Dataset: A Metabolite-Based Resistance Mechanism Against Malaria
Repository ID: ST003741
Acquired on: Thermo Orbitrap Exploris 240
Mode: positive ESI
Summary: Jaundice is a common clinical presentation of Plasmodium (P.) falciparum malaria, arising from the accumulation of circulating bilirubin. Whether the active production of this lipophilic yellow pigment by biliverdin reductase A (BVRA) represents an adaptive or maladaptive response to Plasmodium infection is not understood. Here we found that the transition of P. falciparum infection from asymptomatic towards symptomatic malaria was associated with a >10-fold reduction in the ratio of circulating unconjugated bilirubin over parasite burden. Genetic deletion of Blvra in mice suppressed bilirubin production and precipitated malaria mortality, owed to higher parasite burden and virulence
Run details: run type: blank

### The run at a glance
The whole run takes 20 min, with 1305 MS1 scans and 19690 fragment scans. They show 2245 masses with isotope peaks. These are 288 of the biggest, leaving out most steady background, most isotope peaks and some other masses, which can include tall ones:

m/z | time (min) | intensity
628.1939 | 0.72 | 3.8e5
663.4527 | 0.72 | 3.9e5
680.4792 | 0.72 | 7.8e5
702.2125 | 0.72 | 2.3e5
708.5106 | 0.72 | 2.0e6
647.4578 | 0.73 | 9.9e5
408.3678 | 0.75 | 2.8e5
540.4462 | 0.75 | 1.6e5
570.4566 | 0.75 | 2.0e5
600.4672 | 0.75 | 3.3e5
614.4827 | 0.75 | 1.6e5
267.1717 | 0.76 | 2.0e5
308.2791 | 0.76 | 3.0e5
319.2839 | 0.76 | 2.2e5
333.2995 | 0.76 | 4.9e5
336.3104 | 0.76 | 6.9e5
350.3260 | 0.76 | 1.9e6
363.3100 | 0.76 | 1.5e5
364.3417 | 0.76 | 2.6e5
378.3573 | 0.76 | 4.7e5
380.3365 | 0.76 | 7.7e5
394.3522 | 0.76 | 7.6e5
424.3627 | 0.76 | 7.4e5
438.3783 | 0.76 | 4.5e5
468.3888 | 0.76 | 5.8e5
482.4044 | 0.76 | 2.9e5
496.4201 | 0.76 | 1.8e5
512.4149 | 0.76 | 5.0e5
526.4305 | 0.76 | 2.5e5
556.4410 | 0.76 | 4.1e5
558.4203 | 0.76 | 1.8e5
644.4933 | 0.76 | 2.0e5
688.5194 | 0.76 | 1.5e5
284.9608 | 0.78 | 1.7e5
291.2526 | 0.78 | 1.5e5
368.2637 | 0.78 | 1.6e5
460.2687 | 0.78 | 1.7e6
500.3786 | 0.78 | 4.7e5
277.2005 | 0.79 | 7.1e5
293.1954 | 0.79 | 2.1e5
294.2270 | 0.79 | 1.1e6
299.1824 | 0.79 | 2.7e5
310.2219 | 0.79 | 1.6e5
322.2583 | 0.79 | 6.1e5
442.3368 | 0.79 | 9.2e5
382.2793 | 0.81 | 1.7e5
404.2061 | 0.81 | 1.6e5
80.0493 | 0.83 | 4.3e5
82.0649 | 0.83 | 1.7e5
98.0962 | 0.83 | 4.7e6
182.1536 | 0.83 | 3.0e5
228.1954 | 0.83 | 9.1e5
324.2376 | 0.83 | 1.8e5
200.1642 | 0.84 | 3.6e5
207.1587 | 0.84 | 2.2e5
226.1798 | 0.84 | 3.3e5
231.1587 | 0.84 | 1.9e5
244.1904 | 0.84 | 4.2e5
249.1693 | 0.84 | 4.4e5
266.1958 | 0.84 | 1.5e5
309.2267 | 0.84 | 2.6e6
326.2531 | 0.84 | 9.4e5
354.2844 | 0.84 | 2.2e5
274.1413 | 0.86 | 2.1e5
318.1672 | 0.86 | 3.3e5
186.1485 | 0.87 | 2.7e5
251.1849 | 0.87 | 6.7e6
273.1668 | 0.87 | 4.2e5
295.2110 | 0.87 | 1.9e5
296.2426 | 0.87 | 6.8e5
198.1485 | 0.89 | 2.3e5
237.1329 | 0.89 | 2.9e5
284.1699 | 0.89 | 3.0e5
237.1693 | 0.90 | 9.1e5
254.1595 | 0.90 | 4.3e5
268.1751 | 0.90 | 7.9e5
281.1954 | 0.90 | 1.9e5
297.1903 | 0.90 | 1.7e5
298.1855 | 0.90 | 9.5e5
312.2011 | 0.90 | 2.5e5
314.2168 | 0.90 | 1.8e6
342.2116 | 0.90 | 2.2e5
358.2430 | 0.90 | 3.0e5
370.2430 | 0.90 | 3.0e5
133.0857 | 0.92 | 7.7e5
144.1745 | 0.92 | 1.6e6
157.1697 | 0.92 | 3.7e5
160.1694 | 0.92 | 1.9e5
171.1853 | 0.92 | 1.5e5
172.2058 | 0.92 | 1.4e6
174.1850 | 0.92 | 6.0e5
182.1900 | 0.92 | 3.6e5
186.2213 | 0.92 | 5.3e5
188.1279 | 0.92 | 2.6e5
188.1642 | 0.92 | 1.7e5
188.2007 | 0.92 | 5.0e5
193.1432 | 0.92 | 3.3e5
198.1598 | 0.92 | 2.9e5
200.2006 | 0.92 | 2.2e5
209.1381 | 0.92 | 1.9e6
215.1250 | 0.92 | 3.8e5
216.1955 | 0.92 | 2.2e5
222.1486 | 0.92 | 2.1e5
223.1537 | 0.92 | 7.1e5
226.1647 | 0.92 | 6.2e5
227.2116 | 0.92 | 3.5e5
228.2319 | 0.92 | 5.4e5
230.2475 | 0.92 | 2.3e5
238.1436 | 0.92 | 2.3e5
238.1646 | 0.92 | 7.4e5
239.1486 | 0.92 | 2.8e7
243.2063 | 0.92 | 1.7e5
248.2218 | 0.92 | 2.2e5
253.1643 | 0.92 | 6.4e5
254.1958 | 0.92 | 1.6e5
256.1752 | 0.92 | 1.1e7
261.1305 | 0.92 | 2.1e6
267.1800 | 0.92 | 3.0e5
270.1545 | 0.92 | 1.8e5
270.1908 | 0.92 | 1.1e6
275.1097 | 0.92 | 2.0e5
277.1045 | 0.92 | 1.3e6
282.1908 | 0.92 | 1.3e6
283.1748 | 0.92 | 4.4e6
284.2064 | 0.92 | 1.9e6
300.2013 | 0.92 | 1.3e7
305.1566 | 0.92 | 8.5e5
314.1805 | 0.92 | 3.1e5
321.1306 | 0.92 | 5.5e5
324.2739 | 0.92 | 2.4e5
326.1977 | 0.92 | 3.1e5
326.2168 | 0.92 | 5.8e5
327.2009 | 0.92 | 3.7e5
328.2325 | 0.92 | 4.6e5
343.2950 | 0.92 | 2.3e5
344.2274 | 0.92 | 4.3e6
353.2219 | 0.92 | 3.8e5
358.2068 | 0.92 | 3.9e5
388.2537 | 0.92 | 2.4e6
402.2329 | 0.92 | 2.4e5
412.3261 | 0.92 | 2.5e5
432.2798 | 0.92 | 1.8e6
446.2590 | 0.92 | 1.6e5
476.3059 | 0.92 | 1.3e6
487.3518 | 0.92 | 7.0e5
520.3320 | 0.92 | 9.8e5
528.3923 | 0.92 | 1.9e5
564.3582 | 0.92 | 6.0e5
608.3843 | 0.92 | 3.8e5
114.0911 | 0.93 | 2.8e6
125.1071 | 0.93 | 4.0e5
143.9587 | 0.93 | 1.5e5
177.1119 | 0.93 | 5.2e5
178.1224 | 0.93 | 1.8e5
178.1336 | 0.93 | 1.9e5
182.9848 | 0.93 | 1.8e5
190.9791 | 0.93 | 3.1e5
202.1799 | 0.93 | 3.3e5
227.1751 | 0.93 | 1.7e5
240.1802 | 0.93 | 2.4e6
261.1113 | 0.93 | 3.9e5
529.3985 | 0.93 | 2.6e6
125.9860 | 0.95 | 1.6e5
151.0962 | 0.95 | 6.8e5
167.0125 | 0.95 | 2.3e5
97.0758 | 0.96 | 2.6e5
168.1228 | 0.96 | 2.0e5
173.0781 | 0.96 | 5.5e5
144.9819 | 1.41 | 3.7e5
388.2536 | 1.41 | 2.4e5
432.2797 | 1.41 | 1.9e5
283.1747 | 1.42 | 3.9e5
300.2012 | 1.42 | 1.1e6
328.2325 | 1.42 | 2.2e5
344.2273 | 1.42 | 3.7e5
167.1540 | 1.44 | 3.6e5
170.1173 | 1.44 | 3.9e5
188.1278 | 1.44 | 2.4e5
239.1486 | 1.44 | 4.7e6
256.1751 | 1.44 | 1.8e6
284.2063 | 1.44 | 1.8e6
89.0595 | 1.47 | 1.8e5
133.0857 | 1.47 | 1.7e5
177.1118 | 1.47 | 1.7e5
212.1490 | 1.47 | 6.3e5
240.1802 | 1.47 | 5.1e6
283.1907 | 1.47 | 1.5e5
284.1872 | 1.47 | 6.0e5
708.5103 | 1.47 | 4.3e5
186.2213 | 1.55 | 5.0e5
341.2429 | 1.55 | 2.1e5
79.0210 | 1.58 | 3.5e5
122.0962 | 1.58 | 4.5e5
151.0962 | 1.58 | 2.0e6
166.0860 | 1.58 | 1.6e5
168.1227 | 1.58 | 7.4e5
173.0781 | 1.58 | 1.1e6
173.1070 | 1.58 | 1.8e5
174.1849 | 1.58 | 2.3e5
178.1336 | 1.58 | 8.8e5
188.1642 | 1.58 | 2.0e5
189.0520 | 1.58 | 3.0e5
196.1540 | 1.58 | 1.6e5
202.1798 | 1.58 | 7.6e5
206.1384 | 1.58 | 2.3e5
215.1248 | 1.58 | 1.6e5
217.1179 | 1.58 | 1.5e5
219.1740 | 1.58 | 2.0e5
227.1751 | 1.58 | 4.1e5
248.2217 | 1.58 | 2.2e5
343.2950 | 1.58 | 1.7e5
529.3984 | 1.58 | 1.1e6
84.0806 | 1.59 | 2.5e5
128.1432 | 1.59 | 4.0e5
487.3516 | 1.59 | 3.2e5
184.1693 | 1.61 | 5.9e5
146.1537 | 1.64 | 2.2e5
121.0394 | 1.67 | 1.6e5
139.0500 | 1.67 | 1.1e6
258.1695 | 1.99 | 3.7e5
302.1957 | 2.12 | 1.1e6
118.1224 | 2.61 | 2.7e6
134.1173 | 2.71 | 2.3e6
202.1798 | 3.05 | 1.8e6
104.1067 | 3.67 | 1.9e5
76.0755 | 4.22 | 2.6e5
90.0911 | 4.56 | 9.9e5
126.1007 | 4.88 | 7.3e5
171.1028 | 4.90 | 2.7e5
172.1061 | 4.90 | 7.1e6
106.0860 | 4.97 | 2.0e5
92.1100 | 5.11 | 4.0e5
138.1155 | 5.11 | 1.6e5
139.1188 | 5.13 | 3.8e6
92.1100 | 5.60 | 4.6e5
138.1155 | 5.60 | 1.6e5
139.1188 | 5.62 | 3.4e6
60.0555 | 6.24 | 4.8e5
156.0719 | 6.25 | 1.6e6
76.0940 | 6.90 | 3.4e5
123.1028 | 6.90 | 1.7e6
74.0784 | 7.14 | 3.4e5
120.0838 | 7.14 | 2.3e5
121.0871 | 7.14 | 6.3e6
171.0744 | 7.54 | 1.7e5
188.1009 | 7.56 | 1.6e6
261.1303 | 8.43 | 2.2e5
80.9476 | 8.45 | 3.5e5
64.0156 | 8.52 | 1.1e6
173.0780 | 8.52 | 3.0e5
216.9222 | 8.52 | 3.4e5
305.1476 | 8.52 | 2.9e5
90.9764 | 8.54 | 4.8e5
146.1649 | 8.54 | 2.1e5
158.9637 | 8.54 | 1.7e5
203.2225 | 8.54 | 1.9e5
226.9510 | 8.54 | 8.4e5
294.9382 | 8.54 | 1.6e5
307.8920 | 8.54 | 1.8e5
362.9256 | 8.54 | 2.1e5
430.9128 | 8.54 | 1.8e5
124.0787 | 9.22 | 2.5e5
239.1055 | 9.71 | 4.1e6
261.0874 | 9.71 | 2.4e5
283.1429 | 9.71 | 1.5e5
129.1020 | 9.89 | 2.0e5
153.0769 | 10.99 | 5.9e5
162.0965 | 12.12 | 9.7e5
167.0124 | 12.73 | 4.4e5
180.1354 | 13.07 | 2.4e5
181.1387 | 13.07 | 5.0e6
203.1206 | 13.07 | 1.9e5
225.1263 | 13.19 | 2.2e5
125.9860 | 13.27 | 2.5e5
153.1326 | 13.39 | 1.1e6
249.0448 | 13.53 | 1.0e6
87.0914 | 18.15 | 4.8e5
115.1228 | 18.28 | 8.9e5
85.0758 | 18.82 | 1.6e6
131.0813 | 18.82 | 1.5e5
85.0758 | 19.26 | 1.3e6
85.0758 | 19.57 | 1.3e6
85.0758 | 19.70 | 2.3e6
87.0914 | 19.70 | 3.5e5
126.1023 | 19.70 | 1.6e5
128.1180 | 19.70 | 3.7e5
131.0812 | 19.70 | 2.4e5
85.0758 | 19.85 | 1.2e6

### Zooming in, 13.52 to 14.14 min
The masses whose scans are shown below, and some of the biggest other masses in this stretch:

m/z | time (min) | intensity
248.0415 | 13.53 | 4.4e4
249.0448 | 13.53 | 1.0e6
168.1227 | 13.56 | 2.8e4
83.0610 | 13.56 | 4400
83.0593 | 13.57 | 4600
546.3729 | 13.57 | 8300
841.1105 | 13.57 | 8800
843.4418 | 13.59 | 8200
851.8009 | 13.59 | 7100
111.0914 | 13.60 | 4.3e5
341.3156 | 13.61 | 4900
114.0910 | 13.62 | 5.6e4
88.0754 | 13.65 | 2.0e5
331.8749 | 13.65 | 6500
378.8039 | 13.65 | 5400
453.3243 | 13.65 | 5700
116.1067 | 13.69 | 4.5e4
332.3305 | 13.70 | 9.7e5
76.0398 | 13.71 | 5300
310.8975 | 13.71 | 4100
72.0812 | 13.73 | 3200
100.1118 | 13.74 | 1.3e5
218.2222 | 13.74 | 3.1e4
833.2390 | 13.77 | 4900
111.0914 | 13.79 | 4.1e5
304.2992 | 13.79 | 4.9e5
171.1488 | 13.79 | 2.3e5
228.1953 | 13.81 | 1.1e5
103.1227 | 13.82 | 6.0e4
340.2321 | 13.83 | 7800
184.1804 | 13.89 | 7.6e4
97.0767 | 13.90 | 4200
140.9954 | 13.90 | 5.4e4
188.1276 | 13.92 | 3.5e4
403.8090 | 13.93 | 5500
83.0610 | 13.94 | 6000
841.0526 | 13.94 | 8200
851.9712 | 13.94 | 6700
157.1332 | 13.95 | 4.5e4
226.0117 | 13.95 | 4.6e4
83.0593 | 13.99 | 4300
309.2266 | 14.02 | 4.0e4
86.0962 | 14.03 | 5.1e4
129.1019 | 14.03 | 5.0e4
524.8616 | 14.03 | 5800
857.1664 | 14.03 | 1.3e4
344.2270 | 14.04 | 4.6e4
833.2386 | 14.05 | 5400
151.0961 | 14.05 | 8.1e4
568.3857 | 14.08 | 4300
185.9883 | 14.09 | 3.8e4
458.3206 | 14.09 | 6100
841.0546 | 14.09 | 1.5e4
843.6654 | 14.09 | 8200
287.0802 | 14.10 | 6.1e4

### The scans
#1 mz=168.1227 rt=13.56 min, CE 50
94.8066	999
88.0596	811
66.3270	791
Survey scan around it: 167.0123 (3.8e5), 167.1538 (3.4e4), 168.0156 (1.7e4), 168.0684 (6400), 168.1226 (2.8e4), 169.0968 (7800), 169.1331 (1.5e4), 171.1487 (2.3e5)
The ion is C6H18NO4+. Another ion of the same compound would help confirm this. Some main peaks are unassigned, so the spectrum may be mixed. The spectrum may be mixed.

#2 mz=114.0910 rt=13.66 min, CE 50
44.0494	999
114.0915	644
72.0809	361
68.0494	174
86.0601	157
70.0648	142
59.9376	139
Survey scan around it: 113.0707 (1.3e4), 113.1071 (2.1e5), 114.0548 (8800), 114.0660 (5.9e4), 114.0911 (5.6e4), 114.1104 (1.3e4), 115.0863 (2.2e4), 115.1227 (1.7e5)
The ion is C6H12NO+.
Annotated peaks:
114.0915: C6H12NO+ (precursor)
86.0601: C4H8NO+ (C2H4 lost)
72.0809: C4H10N+ (C2H2O lost)
70.0648: C4H8N+ (C2H4O lost)
68.0494: C4H6N+ (C2H6O lost)
44.0494: C2H6N+ (C4H6O lost)

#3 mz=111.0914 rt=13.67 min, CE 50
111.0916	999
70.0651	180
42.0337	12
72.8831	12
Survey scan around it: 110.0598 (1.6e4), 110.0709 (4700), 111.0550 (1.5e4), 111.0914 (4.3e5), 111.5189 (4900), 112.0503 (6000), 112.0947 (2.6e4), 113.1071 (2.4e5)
The ion is C6H11N2+.
Annotated peaks:
111.0916: C6H11N2+ (precursor)
70.0651: C4H8N+ (C2H3N lost)
42.0337: C2H4N+ (C4H7N lost)

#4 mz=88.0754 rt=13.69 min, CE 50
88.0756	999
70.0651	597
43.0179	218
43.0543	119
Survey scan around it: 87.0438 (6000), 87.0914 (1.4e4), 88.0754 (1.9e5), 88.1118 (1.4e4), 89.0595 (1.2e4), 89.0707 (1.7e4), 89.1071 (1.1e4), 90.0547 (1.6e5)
Likely formula C4H9NO ([M+H]+, ion C4H10NO+).
Possible structures for C4H9NO [M+H]+ (probability):
3-aminobutan-2-one, CC(=O)C(C)N 0.19
other 0.81
Annotated peaks:
88.0756: C4H10NO+ (precursor)
70.0651: C4H8N+ (H2O lost)
43.0543: C3H7+ (CH3NO lost)
43.0179: C2H3O+ (C2H7N lost)

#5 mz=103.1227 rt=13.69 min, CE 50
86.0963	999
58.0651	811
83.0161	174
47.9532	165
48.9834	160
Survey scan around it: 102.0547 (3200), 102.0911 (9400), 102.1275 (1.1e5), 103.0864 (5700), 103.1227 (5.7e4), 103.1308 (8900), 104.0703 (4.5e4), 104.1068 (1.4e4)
Likely formula C5H14N2 ([M+H]+, ion C5H15N2+). Class: Organonitrogen compounds.
Possible structures for C5H14N2 [M+H]+ (probability):
Dimethylaminopropylamine, CN(C)CCCN 0.16
N'-ethylpropane-1,3-diamine, CCNCCCN 0.05
other 0.79
Annotated peaks:
86.0963: C5H12N+ (NH3 lost)
58.0651: C3H8N+ (C2H7N lost)

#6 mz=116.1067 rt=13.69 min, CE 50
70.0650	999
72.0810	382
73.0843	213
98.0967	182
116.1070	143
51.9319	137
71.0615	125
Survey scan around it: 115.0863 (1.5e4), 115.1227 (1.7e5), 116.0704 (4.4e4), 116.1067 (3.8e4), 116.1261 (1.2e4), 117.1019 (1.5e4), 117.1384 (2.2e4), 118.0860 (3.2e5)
The ion is C6H14NO+.
Annotated peaks:
116.1070: C6H14NO+ (precursor)
98.0967: C6H12N+ (H2O lost)
72.0810: C4H10N+ (C2H4O lost)
70.0650: C4H8N+ (C2H6O lost)

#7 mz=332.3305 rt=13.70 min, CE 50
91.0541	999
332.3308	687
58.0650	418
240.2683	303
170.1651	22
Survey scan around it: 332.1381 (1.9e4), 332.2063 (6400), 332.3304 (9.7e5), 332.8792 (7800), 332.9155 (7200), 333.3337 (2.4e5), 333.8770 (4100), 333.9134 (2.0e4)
The ion is C23H42N+. Class: Benzene and substituted derivatives.
Annotated peaks:
332.3308: C23H42N+ (precursor)
240.2683: C16H34N+ (C7H8 lost)
91.0541: C7H7+
58.0650: C3H8N+

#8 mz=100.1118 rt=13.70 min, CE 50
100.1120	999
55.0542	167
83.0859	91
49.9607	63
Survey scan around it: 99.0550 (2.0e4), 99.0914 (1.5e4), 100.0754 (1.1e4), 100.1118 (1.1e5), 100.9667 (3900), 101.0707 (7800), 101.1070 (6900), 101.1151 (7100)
The ion is C6H14N+.
Annotated peaks:
100.1120: C6H14N+ (precursor)
83.0859: C6H11+ (NH3 lost)
55.0542: C4H7+ (C2H7N lost)

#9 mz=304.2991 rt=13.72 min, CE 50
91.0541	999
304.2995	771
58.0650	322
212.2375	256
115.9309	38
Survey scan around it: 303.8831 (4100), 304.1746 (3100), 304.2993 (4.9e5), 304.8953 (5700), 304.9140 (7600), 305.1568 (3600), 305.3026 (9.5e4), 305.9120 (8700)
Benzododecinium, CCCCCCCCCCCC[N+](C)(C)Cc1ccccc1 or a close isomer (C21H38N, [M]+). Class: Benzene and substituted derivatives.
Annotated peaks:
304.2995: C21H38N+ (precursor)
212.2375: C14H30N+ (C7H8 lost)
91.0541: C7H7+
58.0650: C3H8N+

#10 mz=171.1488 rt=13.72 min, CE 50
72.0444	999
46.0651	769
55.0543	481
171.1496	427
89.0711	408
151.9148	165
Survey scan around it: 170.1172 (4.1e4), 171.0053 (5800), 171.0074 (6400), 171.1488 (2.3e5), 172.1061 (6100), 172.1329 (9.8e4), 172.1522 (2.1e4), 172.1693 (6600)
Likely formula C9H18N2O ([M+H]+, ion C9H19N2O+). Class: Organic carbonic acids and derivatives.
Possible structures for C9H18N2O [M+H]+ (probability):
3-Cyclohexyl-1,1-dimethylurea, CN(C)C(=O)NC1CCCCC1 0.31
other 0.69
Annotated peaks:
171.1496: C9H19N2O+ (precursor)
89.0711: C3H9N2O+ (C6H10 lost)
72.0444: C3H6NO+ (C6H13N lost)
55.0543: C4H7+ (C5H12N2O lost)
46.0651: C2H8N+ (C7H11NO lost)

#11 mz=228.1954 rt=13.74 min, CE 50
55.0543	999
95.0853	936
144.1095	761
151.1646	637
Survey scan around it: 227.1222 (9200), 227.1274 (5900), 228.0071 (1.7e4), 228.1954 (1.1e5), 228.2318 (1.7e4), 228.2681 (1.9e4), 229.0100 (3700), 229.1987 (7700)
The ion is C13H26NO2+.
Annotated peaks:
95.0853: C7H11+ (C6H15NO2 lost)
55.0543: C4H7+ (C9H19NO2 lost)

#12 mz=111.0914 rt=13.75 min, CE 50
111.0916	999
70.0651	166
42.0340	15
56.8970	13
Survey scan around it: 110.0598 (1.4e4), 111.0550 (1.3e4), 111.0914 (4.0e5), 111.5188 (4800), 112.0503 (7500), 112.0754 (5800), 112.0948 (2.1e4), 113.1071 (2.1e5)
The ion is C6H11N2+.
Annotated peaks:
111.0916: C6H11N2+ (precursor)
70.0651: C4H8N+ (C2H3N lost)
42.0340: C2H4N+ (C4H7N lost)

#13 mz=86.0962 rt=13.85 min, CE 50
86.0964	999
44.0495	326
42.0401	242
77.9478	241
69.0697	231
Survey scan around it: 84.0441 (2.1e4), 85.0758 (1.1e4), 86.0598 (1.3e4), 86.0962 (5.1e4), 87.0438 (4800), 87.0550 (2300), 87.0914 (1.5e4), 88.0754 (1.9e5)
The ion is C5H12N+. May be an in-source fragment.
Annotated peaks:
86.0964: C5H12N+ (precursor)
69.0697: C5H9+ (NH3 lost)
44.0495: C2H6N+ (C3H6 lost)

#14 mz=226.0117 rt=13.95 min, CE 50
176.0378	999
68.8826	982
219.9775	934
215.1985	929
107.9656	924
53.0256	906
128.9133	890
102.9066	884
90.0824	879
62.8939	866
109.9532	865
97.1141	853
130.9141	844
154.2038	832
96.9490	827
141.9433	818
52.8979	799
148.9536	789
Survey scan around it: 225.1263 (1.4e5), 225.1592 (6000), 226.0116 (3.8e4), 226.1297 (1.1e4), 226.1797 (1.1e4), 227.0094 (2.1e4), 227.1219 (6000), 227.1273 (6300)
Likely inorganic or metal-containing ion.

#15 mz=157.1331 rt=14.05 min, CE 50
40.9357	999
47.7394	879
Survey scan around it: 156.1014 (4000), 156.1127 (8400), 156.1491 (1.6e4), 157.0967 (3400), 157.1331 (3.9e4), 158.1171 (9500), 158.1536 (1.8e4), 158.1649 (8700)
The ion is C8H17N2O+. This scan alone may not settle the call. Some main peaks are unassigned, so the spectrum may be mixed.

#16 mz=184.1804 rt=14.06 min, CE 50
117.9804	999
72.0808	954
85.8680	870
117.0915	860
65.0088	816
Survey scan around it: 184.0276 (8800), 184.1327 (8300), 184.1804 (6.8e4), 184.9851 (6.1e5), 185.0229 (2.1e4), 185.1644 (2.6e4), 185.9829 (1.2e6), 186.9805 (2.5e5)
The ion is C10H22N3+. This scan alone may not settle the call. Some main peaks are unassigned, so the spectrum may be mixed.

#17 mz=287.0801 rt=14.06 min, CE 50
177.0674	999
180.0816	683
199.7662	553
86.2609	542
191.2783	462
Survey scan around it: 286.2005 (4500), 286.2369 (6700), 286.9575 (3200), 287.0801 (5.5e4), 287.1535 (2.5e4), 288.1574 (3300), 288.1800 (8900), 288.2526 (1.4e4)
Best ion formula, uncertain: C9H21O6P2+. This scan alone may not settle the call.
Possible structures for C9H20O6P2 [M+H]+ (probability):
CCC1(COP(C)(=O)OC)COP(C)(=O)OC1 0.33
other 0.67
Annotated peaks:
177.0674: C7H14O3P+ (C2H7O3P lost)

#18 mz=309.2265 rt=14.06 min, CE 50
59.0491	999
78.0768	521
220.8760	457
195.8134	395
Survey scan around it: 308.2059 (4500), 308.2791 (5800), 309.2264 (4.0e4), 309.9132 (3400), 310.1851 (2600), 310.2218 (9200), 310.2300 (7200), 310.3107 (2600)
The ion is C15H33O6+. This scan alone may not settle the call. Some main peaks are unassigned, so the spectrum may be mixed.

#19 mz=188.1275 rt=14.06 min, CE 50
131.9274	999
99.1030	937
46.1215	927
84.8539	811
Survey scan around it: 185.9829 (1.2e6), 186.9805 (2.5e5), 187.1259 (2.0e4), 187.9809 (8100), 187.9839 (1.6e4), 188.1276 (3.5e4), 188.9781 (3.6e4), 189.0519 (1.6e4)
Best ion formula, uncertain: C9H18NO3+. This scan alone may not settle the call. Some main peaks are unassigned, so the spectrum may be mixed.

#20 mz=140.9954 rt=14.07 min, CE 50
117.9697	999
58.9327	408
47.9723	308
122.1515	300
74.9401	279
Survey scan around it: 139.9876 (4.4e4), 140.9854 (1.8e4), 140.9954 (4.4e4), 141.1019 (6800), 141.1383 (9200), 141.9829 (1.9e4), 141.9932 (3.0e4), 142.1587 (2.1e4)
Likely inorganic or metal-containing ion. The spectrum may be mixed.

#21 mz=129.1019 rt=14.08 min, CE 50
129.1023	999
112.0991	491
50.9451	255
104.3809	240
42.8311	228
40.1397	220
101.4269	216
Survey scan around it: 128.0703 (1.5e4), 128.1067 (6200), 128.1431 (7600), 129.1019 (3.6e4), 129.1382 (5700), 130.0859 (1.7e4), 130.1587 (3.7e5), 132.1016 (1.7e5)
The ion is C6H13N2O+. This scan alone may not settle the call.

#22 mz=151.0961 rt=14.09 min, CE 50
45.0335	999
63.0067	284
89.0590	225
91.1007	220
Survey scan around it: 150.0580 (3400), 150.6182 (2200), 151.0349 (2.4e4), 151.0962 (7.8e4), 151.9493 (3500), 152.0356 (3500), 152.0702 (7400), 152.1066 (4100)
Likely formula C6H14O4 ([M+H]+, ion C6H15O4+).
Possible structures for C6H14O4 [M+H]+ (probability):
Triethylene glycol, OCCOCCOCCO 0.25
other 0.75
Annotated peaks:
89.0590: C4H9O2+ (C2H6O2 lost)
63.0067: CH3O3+ (C5H12O lost)
45.0335: C2H5O+ (C4H10O3 lost)

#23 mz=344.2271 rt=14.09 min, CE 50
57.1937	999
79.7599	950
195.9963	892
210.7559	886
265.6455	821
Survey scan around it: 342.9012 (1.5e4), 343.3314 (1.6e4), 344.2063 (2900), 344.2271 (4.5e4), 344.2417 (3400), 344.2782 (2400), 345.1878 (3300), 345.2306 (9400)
Best ion formula, uncertain: C14H34NO8+. This scan alone may not settle the call. Some main peaks are unassigned, so the spectrum may be mixed.

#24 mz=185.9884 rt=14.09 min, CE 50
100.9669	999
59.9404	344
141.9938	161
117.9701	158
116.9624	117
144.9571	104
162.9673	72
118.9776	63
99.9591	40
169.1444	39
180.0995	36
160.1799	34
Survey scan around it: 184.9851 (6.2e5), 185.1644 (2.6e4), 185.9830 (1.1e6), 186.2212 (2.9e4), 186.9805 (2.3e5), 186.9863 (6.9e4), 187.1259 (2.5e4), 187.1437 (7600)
Likely inorganic or metal-containing ion. The spectrum may be mixed.

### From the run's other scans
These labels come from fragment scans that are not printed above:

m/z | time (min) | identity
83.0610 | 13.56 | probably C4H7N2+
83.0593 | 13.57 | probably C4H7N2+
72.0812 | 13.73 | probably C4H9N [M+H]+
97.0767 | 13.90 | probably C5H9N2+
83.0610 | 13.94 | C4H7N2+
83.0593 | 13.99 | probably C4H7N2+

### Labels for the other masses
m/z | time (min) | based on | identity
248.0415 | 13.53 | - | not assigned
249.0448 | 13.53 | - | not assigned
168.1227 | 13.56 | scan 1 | probably C6H18NO4+ (the spectrum may be mixed)
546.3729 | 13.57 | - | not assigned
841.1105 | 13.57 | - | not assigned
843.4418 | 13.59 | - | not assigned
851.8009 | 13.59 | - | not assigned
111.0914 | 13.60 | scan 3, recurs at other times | C6H11N2+ (perhaps background, or a peak's tail)
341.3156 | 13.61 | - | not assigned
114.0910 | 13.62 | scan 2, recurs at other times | C6H12NO+ (perhaps background, or a peak's tail)
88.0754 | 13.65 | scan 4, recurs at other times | probably C4H9NO [M+H]+ (perhaps background, or a peak's tail)
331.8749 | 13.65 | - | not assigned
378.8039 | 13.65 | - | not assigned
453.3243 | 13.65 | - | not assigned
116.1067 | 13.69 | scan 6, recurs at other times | C6H14NO+ (perhaps background, or a peak's tail)
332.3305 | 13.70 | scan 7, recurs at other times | C23H42N+ (perhaps background, or a peak's tail)
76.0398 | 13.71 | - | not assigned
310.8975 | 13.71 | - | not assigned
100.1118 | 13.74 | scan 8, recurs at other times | C6H14N+ (perhaps background, or a peak's tail)
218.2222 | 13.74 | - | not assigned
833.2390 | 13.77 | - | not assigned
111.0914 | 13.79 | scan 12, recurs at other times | C6H11N2+ (perhaps background, or a peak's tail)
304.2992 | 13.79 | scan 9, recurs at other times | Benzododecinium or an isomer, C21H38N [M]+, usually a lab contaminant (perhaps background, or a peak's tail)
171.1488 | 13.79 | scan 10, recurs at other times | probably C9H18N2O [M+H]+ (perhaps background, or a peak's tail)
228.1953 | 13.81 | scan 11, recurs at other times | C13H26NO2+ (perhaps background, or a peak's tail)
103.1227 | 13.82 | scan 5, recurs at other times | probably C5H14N2 [M+H]+ (perhaps background, or a peak's tail)
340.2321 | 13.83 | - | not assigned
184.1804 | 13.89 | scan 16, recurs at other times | probably C10H22N3+ (the spectrum may be mixed) (perhaps background, or a peak's tail)
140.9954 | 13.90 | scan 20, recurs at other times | probably an inorganic or metal-containing ion (perhaps background, or a peak's tail)
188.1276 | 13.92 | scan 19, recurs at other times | tentatively C9H18NO3+ (the spectrum may be mixed) (perhaps background, or a peak's tail)
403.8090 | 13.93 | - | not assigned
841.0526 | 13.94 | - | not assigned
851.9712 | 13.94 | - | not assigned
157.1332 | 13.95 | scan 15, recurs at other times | probably C8H17N2O+ (the spectrum may be mixed) (perhaps background, or a peak's tail)
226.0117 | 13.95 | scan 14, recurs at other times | probably an inorganic or metal-containing ion (perhaps background, or a peak's tail)
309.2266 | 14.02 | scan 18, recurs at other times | probably C15H33O6+ (the spectrum may be mixed) (perhaps background, or a peak's tail)
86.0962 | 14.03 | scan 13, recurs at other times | C5H12N+ (perhaps background, or a peak's tail)
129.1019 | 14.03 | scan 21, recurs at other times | probably C6H13N2O+ (perhaps background, or a peak's tail)
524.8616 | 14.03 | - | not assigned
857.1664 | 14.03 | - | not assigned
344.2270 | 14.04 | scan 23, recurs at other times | tentatively C14H34NO8+ (the spectrum may be mixed) (perhaps background, or a peak's tail)
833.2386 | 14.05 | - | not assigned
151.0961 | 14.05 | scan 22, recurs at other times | probably C6H14O4 [M+H]+ (perhaps background, or a peak's tail)
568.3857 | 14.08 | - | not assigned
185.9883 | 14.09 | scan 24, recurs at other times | probably an inorganic or metal-containing ion (perhaps background, or a peak's tail)
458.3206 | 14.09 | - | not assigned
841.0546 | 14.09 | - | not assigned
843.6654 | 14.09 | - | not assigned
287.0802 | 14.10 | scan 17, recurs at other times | tentatively C9H21O6P2+ (perhaps background, or a peak's tail)